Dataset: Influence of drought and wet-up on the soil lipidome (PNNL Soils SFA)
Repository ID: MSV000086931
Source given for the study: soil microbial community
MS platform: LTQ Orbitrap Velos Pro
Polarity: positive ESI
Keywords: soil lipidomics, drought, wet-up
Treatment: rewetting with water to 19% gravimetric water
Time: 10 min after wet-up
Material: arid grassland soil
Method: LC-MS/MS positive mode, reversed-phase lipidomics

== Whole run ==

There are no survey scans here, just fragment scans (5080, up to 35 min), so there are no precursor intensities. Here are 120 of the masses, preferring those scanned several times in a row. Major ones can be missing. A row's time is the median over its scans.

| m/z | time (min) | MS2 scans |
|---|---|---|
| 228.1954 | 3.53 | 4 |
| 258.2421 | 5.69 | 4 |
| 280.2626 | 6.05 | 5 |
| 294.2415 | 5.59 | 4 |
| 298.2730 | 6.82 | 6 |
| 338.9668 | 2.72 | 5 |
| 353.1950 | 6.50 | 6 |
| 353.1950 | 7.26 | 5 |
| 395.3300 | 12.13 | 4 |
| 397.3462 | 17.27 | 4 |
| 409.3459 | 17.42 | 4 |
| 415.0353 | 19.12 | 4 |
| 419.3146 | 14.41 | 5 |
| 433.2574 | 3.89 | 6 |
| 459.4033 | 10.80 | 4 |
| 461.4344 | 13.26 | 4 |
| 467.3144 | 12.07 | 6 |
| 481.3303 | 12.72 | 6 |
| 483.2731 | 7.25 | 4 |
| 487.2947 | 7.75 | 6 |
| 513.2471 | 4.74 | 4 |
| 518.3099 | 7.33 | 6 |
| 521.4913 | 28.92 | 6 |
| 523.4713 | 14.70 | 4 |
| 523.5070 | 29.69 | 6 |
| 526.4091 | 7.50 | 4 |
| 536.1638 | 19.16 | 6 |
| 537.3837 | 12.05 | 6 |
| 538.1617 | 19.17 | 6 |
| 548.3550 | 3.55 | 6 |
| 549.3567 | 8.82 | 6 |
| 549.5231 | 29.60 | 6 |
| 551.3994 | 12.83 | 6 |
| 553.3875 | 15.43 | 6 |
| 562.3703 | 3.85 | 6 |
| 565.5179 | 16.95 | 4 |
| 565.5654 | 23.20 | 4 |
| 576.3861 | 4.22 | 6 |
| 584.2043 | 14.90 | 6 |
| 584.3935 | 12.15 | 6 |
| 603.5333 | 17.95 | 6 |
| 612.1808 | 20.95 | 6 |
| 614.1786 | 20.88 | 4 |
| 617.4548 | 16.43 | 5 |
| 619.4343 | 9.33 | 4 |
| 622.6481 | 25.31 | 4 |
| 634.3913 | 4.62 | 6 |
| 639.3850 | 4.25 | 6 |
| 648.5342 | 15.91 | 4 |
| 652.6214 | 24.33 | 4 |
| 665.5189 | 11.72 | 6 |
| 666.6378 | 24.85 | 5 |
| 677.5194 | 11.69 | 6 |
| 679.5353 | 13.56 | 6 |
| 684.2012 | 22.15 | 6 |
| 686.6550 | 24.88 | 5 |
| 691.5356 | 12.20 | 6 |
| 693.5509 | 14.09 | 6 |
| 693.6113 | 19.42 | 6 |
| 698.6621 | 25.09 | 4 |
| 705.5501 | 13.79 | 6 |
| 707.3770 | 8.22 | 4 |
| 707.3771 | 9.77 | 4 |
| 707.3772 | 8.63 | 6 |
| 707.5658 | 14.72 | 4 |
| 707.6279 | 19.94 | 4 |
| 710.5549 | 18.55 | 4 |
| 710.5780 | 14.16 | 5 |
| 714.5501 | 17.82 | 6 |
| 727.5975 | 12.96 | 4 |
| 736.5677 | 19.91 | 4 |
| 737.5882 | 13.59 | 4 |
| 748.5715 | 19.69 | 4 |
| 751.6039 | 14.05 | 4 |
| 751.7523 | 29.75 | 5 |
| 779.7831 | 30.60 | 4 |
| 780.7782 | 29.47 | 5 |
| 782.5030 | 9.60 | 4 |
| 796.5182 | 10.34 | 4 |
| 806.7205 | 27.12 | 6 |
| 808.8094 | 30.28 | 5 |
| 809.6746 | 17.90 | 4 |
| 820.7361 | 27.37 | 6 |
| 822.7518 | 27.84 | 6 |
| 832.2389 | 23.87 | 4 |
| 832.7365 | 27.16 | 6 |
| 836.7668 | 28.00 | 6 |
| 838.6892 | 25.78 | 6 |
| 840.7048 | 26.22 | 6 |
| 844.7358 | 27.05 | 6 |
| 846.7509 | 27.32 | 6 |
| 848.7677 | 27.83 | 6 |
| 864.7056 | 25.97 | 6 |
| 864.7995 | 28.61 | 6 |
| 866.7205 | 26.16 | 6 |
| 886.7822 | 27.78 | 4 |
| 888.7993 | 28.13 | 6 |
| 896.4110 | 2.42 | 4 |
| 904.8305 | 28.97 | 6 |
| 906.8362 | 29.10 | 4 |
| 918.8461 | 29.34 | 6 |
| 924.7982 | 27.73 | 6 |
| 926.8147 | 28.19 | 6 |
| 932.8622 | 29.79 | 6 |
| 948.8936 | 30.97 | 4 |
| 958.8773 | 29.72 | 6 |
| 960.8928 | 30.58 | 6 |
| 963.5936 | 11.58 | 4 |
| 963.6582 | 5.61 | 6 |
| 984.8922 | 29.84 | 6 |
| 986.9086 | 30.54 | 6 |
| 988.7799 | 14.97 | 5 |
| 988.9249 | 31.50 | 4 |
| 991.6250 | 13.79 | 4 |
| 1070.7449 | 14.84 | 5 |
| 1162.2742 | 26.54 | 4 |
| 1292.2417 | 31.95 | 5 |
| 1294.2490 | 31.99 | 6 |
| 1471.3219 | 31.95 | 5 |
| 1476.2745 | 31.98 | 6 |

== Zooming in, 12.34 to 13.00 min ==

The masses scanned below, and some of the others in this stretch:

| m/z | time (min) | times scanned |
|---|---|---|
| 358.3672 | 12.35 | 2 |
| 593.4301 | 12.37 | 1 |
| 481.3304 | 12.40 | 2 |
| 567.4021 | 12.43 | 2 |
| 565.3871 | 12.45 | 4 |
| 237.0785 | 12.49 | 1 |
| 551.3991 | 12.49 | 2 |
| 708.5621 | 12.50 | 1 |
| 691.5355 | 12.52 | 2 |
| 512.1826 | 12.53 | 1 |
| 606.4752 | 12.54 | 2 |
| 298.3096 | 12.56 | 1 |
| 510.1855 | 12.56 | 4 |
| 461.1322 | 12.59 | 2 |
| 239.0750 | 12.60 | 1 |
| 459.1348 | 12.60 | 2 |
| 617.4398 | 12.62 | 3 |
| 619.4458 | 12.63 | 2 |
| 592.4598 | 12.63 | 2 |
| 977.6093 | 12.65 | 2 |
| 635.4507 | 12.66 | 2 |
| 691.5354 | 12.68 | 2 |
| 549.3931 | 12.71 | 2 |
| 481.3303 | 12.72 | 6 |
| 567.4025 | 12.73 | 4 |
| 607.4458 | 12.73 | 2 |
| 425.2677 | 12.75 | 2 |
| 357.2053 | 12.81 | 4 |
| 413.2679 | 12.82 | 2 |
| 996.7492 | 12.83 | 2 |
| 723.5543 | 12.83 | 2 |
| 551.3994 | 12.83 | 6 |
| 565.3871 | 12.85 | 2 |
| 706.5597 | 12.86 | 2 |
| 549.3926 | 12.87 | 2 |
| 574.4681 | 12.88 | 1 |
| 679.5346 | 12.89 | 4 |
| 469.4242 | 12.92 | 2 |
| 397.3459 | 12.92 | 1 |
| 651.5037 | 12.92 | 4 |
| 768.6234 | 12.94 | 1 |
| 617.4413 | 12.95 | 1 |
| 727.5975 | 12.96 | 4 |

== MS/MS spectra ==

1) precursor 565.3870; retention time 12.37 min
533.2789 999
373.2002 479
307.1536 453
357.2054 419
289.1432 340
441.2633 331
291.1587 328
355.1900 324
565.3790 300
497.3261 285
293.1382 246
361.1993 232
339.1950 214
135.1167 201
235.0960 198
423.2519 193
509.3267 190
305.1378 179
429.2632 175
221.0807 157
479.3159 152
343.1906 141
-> Composition C36H53O5+; not identified further. (p = 0.92). Class: Prenol lipids.
Assigned peaks: 509.3267 C32H45O5+ loss of C4H8; 497.3261 C31H45O5+ loss of C5H8; 479.3159 C31H43O4+ loss of C5H10O; 441.2633 C27H37O5+ loss of C9H16; 429.2632 C26H37O5+ loss of C10H16; 423.2519 C27H35O4+ loss of C9H18O; 373.2002 C22H29O5+ loss of C14H24; 361.1993 C21H29O5+; 357.2054 C22H29O4+; 355.1900 C22H27O4+; 343.1906 C21H27O4+; 339.1950 C22H27O3+; 307.1536 C17H23O5+; 305.1378 C17H21O5+; 293.1382 C16H21O5+; 291.1587 C17H23O4+; 289.1432 C17H21O4+; 235.0960 C13H15O4+; 221.0807 C12H13O4+; 135.1167 C10H15+

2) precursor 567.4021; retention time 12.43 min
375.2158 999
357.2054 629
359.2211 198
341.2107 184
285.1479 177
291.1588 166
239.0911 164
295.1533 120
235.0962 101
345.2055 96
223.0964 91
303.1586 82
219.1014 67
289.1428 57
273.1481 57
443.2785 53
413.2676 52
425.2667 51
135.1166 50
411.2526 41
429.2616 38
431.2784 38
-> Ion C36H55O5+, likely [M+H]+ of C36H54O5; structure open. (p = 0.90). Class: Prenol lipids.
Assigned peaks: 443.2785 C27H39O5+ loss of C9H16; 425.2667 C27H37O4+ loss of C9H18O; 413.2676 C26H37O4+ loss of C10H18O; 411.2526 C26H35O4+ loss of C10H20O; 375.2158 C22H31O5+ loss of C14H24; 359.2211 C22H31O4+; 357.2054 C22H29O4+; 345.2055 C21H29O4+; 341.2107 C22H29O3+; 303.1586 C18H23O4+; 295.1533 C16H23O5+; 291.1588 C17H23O4+; 289.1428 C17H21O4+; 285.1479 C18H21O3+; 273.1481 C17H21O3+; 239.0911 C12H15O5+; 235.0962 C13H15O4+; 223.0964 C12H15O4+; 219.1014 C13H15O3+; 135.1166 C10H15+
Possible structures for C36H54O5 [M+H]+ (probability): CCC(C)C(=O)C12C(=O)C3(CC=C(C)CCC=C(C)C)CC(CC(C(C)(C)O)C(CC=C(C)C)(C3=O)C1=O)C2(C)C: 0.06; CCC(C)C(=O)C1C(=O)C2(CC=C(C)C)OC(=O)C(CC=C(C)CCC=C(C)C)(CC(CC=C(C)C)C1(C)C)C2=O: 0.04; not listed: 0.90

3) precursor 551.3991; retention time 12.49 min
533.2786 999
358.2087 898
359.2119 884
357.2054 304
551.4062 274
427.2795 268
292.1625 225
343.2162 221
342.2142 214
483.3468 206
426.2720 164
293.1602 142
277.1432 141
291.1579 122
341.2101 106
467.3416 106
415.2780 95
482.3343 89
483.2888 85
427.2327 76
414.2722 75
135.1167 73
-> Best ion formula, uncertain: C36H53O4+. The selected precursor is its M+2 isotope peak.

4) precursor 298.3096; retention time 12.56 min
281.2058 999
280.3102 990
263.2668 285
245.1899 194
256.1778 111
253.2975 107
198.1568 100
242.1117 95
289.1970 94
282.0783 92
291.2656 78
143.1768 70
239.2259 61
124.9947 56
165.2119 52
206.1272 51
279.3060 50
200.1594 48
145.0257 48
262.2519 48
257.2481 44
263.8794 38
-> Best ion formula, uncertain: C19H40NO+. Much of the strong signal is not assigned to this ion.

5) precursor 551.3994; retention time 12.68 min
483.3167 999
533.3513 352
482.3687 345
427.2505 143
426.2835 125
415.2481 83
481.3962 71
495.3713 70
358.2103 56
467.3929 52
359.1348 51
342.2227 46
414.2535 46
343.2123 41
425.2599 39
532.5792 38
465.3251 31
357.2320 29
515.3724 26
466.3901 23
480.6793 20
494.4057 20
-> Best ion formula, uncertain: C36H53O4+. The selected precursor is its M+2 isotope peak.

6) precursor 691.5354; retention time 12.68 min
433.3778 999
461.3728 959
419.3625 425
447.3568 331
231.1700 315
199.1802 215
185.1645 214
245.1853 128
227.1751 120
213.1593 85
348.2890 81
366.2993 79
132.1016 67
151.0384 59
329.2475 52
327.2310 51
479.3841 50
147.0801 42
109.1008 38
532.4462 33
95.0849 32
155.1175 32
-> Reads as inorganic or metal-containing ion. This scan alone may not settle the call. (p = 0.76)

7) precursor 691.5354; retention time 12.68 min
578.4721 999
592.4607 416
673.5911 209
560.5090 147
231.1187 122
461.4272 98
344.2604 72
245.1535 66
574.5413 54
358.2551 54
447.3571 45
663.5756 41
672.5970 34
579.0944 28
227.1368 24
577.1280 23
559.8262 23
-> Reads as inorganic or metal-containing ion. This scan alone may not settle the call. (p = 0.77)

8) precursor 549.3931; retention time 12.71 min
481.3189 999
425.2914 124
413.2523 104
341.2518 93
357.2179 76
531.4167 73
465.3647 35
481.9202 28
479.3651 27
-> Best ion formula, uncertain: C36H53O4+. This scan alone may not settle the call. Much of the strong signal is not assigned to this ion.

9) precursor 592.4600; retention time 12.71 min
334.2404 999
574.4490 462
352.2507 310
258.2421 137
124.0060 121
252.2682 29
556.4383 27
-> [M+H]+ of C32H65NO6S; a weak lead is CC(C)CCCCCCCCCCCC(O)C(CS(=O)(=O)O)NC(=O)C(O)CCCCCCCCCCC(C)C or something close to it. (p = 0.52).
Assigned peaks: 574.4490 C32H64NO5S+ loss of H2O; 352.2507 C17H38NO4S+; 334.2404 C17H36NO3S+; 258.2421 C15H32NO2+; 124.0060 C2H6NO3S+
Possible structures for C32H65NO6S [M+H]+ (probability): CC(C)CCCCCCCCCCCC(O)C(CS(=O)(=O)O)NC(=O)C(O)CCCCCCCCCCC(C)C: 0.40; CCCCCCCCCCCCCCC(O)C(CS(=O)(=O)O)NC(=O)C(O)CCCCCCCCCCCCC: 0.10; not listed: 0.50

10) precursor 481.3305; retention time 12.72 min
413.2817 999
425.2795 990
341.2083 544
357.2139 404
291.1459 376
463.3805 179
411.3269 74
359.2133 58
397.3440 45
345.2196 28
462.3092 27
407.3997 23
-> Best ion formula, uncertain: C31H45O4+. This scan alone may not settle the call. Much of the strong signal is not assigned to this ion.

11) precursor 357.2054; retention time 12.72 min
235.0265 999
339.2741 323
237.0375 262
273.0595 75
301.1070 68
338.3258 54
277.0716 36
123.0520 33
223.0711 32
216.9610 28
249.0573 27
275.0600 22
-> Composition C22H29O4+; not identified further. This scan alone may not settle the call. Much of the strong signal is not assigned to this ion.

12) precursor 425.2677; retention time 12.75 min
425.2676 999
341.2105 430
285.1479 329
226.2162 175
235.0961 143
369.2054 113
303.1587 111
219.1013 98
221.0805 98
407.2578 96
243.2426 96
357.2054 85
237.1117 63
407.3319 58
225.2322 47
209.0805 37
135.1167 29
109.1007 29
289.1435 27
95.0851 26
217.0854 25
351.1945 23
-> Best ion formula, uncertain: C27H37O4+. (p = 0.68).
Assigned peaks: 425.2676 C27H37O4+ precursor; 407.2578 C27H35O3+ loss of H2O; 369.2054 C23H29O4+ loss of C4H8; 357.2054 C22H29O4+ loss of C5H8; 351.1945 C23H27O3+ loss of C4H10O; 341.2105 C22H29O3+ loss of C5H8O; 303.1587 C18H23O4+ loss of C9H14; 289.1435 C17H21O4+ loss of C10H16; 285.1479 C18H21O3+ loss of C9H16O; 237.1117 C13H17O4+ loss of C14H20; 235.0961 C13H15O4+ loss of C14H22; 221.0805 C12H13O4+; 219.1013 C13H15O3+; 217.0854 C13H13O3+; 209.0805 C11H13O4+; 135.1167 C10H15+; 109.1007 C8H13+; 95.0851 C7H11+

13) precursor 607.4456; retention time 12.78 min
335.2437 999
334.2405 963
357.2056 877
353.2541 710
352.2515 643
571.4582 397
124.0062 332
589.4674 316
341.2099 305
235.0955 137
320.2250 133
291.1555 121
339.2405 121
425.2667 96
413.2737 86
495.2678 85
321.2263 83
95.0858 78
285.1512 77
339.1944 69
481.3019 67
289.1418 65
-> Tentative formulas, best first: C38H59N2O4+ 0.18. Small ions: 95.0858 C7H11+.

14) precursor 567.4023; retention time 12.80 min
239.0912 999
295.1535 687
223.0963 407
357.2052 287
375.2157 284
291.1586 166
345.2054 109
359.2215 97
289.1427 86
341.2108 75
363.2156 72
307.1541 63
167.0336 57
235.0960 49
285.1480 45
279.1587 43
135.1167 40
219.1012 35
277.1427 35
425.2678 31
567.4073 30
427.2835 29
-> [M+H]+ of C36H54O5; a weak lead is Furoadhyperforin B, CCC(C)C(=O)C12C(=O)C3=C(OC(C(C)(C)O)C3)C(CC=C(C)C)(CC(CC=C(C)C)C1(C)CCC=C(C)C)C2=O or something close to it. (p = 0.52). Class: Prenol lipids.
Assigned peaks: 567.4073 C36H55O5+ precursor; 375.2157 C22H31O5+ loss of C14H24; 363.2156 C21H31O5+; 359.2215 C22H31O4+; 357.2052 C22H29O4+; 345.2054 C21H29O4+; 341.2108 C22H29O3+; 307.1541 C17H23O5+; 295.1535 C16H23O5+; 291.1586 C17H23O4+; 289.1427 C17H21O4+; 285.1480 C18H21O3+; 279.1587 C16H23O4+; 239.0912 C12H15O5+; 235.0960 C13H15O4+; 223.0963 C12H15O4+; 167.0336 C8H7O4+

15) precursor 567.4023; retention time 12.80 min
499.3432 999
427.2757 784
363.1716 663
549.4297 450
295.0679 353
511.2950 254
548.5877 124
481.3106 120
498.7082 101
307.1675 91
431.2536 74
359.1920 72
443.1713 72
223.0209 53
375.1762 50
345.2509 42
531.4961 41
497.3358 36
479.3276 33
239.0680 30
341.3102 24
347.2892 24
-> Best ion formula, uncertain: C36H55O5+. Much of the strong signal is not assigned to this ion.

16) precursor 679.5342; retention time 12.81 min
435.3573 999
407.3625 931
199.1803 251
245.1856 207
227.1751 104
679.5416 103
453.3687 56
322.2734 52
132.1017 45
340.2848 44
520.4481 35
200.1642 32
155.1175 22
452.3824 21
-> Best ion formula, uncertain: C38H71N4O6+. (p = 0.58).
Assigned peaks: 679.5416 C38H71N4O6+ precursor; 453.3687 C26H49N2O4+; 435.3573 C26H47N2O3+; 407.3625 C25H47N2O2+; 340.2848 C20H38NO3+; 322.2734 C20H36NO2+; 245.1856 C12H25N2O3+; 227.1751 C12H23N2O2+; 199.1803 C11H23N2O+; 132.1017 C6H14NO2+

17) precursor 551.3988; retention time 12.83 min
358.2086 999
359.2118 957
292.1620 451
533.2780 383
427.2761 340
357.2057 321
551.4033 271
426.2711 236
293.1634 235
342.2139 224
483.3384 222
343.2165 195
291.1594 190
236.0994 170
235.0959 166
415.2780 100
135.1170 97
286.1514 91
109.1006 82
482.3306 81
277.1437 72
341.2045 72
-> Best ion formula, uncertain: C36H53O4+. The selected precursor is its M+2 isotope peak.

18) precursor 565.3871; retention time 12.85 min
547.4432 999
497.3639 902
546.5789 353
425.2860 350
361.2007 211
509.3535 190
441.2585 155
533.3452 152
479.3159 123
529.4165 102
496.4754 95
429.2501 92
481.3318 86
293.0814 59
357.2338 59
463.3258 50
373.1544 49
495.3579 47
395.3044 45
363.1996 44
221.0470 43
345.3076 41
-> Composition C36H53O5+; not identified further. This scan alone may not settle the call. Much of the strong signal is not assigned to this ion.

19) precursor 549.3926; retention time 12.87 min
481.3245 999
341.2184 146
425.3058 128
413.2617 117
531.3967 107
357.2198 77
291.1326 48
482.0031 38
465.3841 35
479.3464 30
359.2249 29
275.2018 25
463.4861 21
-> Best ion formula, uncertain: C36H53O4+. Much of the strong signal is not assigned to this ion.

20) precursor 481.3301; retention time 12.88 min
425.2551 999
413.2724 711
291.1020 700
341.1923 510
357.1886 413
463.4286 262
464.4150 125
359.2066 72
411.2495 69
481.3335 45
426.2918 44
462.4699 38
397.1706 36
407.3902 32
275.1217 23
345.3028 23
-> Best ion formula, uncertain: C31H45O4+. This scan alone may not settle the call. Much of the strong signal is not assigned to this ion.

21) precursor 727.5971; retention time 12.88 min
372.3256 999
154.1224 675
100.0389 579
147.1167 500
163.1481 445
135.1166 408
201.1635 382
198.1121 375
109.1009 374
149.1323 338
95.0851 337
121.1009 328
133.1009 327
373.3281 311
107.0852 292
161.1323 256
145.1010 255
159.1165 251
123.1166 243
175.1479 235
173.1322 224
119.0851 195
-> Tentative formulas, best first: C45H79N2O5+ 0.32. Small ions: 173.1322 C13H17+, 163.1481 C12H19+, 161.1323 C12H17+, 159.1165 C12H15+, 154.1224 C9H16NO+, 149.1323 C11H17+, 147.1167 C11H15+, 145.1010 C11H13+, 135.1166 C10H15+, 133.1009 C10H13+, 123.1166 C9H15+, 121.1009 C9H13+, 119.0851 C9H11+, 109.1009 C8H13+, 107.0852 C8H11+, 100.0389 C4H6NO2+, 95.0851 C7H11+.

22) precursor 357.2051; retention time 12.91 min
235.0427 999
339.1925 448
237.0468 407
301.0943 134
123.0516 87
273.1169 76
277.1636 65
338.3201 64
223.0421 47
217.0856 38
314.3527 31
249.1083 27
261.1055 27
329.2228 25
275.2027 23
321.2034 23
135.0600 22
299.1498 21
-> Composition C22H29O4+; not identified further. This scan alone may not settle the call. Much of the strong signal is not assigned to this ion.

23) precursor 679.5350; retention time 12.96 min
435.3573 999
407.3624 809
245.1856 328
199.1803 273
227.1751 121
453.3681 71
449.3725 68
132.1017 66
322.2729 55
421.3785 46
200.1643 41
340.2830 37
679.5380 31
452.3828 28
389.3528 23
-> Best ion formula, uncertain: C38H71N4O6+. (p = 0.58).
Assigned peaks: 679.5380 C38H71N4O6+ precursor; 453.3681 C26H49N2O4+; 449.3725 C27H49N2O3+; 435.3573 C26H47N2O3+; 421.3785 C26H49N2O2+; 407.3624 C25H47N2O2+; 322.2729 C20H36NO2+; 245.1856 C12H25N2O3+; 227.1751 C12H23N2O2+; 200.1643 C11H22NO2+; 199.1803 C11H23N2O+; 132.1017 C6H14NO2+

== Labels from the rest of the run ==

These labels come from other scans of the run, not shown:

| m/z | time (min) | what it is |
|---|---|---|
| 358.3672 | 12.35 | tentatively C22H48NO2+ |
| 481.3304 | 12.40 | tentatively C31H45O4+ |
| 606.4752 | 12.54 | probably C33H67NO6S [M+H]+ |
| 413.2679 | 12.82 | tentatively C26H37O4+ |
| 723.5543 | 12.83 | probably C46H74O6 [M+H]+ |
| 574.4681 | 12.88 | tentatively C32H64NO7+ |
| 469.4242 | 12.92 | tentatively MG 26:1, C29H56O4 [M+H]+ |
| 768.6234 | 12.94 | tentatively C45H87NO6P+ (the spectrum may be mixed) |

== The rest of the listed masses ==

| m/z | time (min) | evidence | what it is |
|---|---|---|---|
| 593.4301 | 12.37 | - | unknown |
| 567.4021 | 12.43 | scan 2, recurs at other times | probably C36H54O5 [M+H]+ (perhaps background, or a peak's tail) |
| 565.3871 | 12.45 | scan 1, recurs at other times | C36H53O5+ (perhaps background, or a peak's tail) |
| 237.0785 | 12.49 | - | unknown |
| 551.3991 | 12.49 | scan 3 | perhaps an isotope peak of C36H53O4+ |
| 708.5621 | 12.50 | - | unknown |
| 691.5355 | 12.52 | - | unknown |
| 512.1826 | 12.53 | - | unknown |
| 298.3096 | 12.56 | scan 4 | tentatively C19H40NO+ (the spectrum may be mixed) |
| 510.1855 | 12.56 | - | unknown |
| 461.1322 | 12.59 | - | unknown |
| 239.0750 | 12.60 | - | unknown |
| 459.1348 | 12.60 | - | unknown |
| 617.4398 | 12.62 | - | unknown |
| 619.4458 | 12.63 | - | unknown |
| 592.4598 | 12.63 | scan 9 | tentatively CC(C)CCCCCCCCCCCC(O)C(CS(=O)(=O)O)NC(=O)C(O)CCCCCCCCCCC(C)C or an isomer, C32H65NO6S [M+H]+ |
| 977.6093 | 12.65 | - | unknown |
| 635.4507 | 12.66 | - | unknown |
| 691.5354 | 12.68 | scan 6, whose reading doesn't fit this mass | unknown |
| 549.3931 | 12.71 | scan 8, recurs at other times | tentatively C36H53O4+ (the spectrum may be mixed) (perhaps background, or a peak's tail) |
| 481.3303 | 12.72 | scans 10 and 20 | tentatively C31H45O4+ (the spectrum may be mixed) |
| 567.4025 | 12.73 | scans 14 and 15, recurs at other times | tentatively Furoadhyperforin B or an isomer, C36H54O5 [M+H]+ (perhaps background, or a peak's tail) |
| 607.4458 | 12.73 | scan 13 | unknown |
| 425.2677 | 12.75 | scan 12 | tentatively C27H37O4+ |
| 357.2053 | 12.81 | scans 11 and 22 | probably C22H29O4+ (the spectrum may be mixed) |
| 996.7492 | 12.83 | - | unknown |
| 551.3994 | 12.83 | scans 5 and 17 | perhaps an isotope peak of C36H53O4+ |
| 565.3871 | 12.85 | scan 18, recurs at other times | probably C36H53O5+ (the spectrum may be mixed) (perhaps background, or a peak's tail) |
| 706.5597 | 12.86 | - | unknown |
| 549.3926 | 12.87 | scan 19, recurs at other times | tentatively C36H53O4+ (the spectrum may be mixed) (perhaps background, or a peak's tail) |
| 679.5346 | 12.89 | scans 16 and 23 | tentatively C38H71N4O6+ |
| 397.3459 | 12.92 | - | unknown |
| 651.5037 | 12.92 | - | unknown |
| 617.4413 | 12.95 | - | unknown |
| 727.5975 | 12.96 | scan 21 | unknown |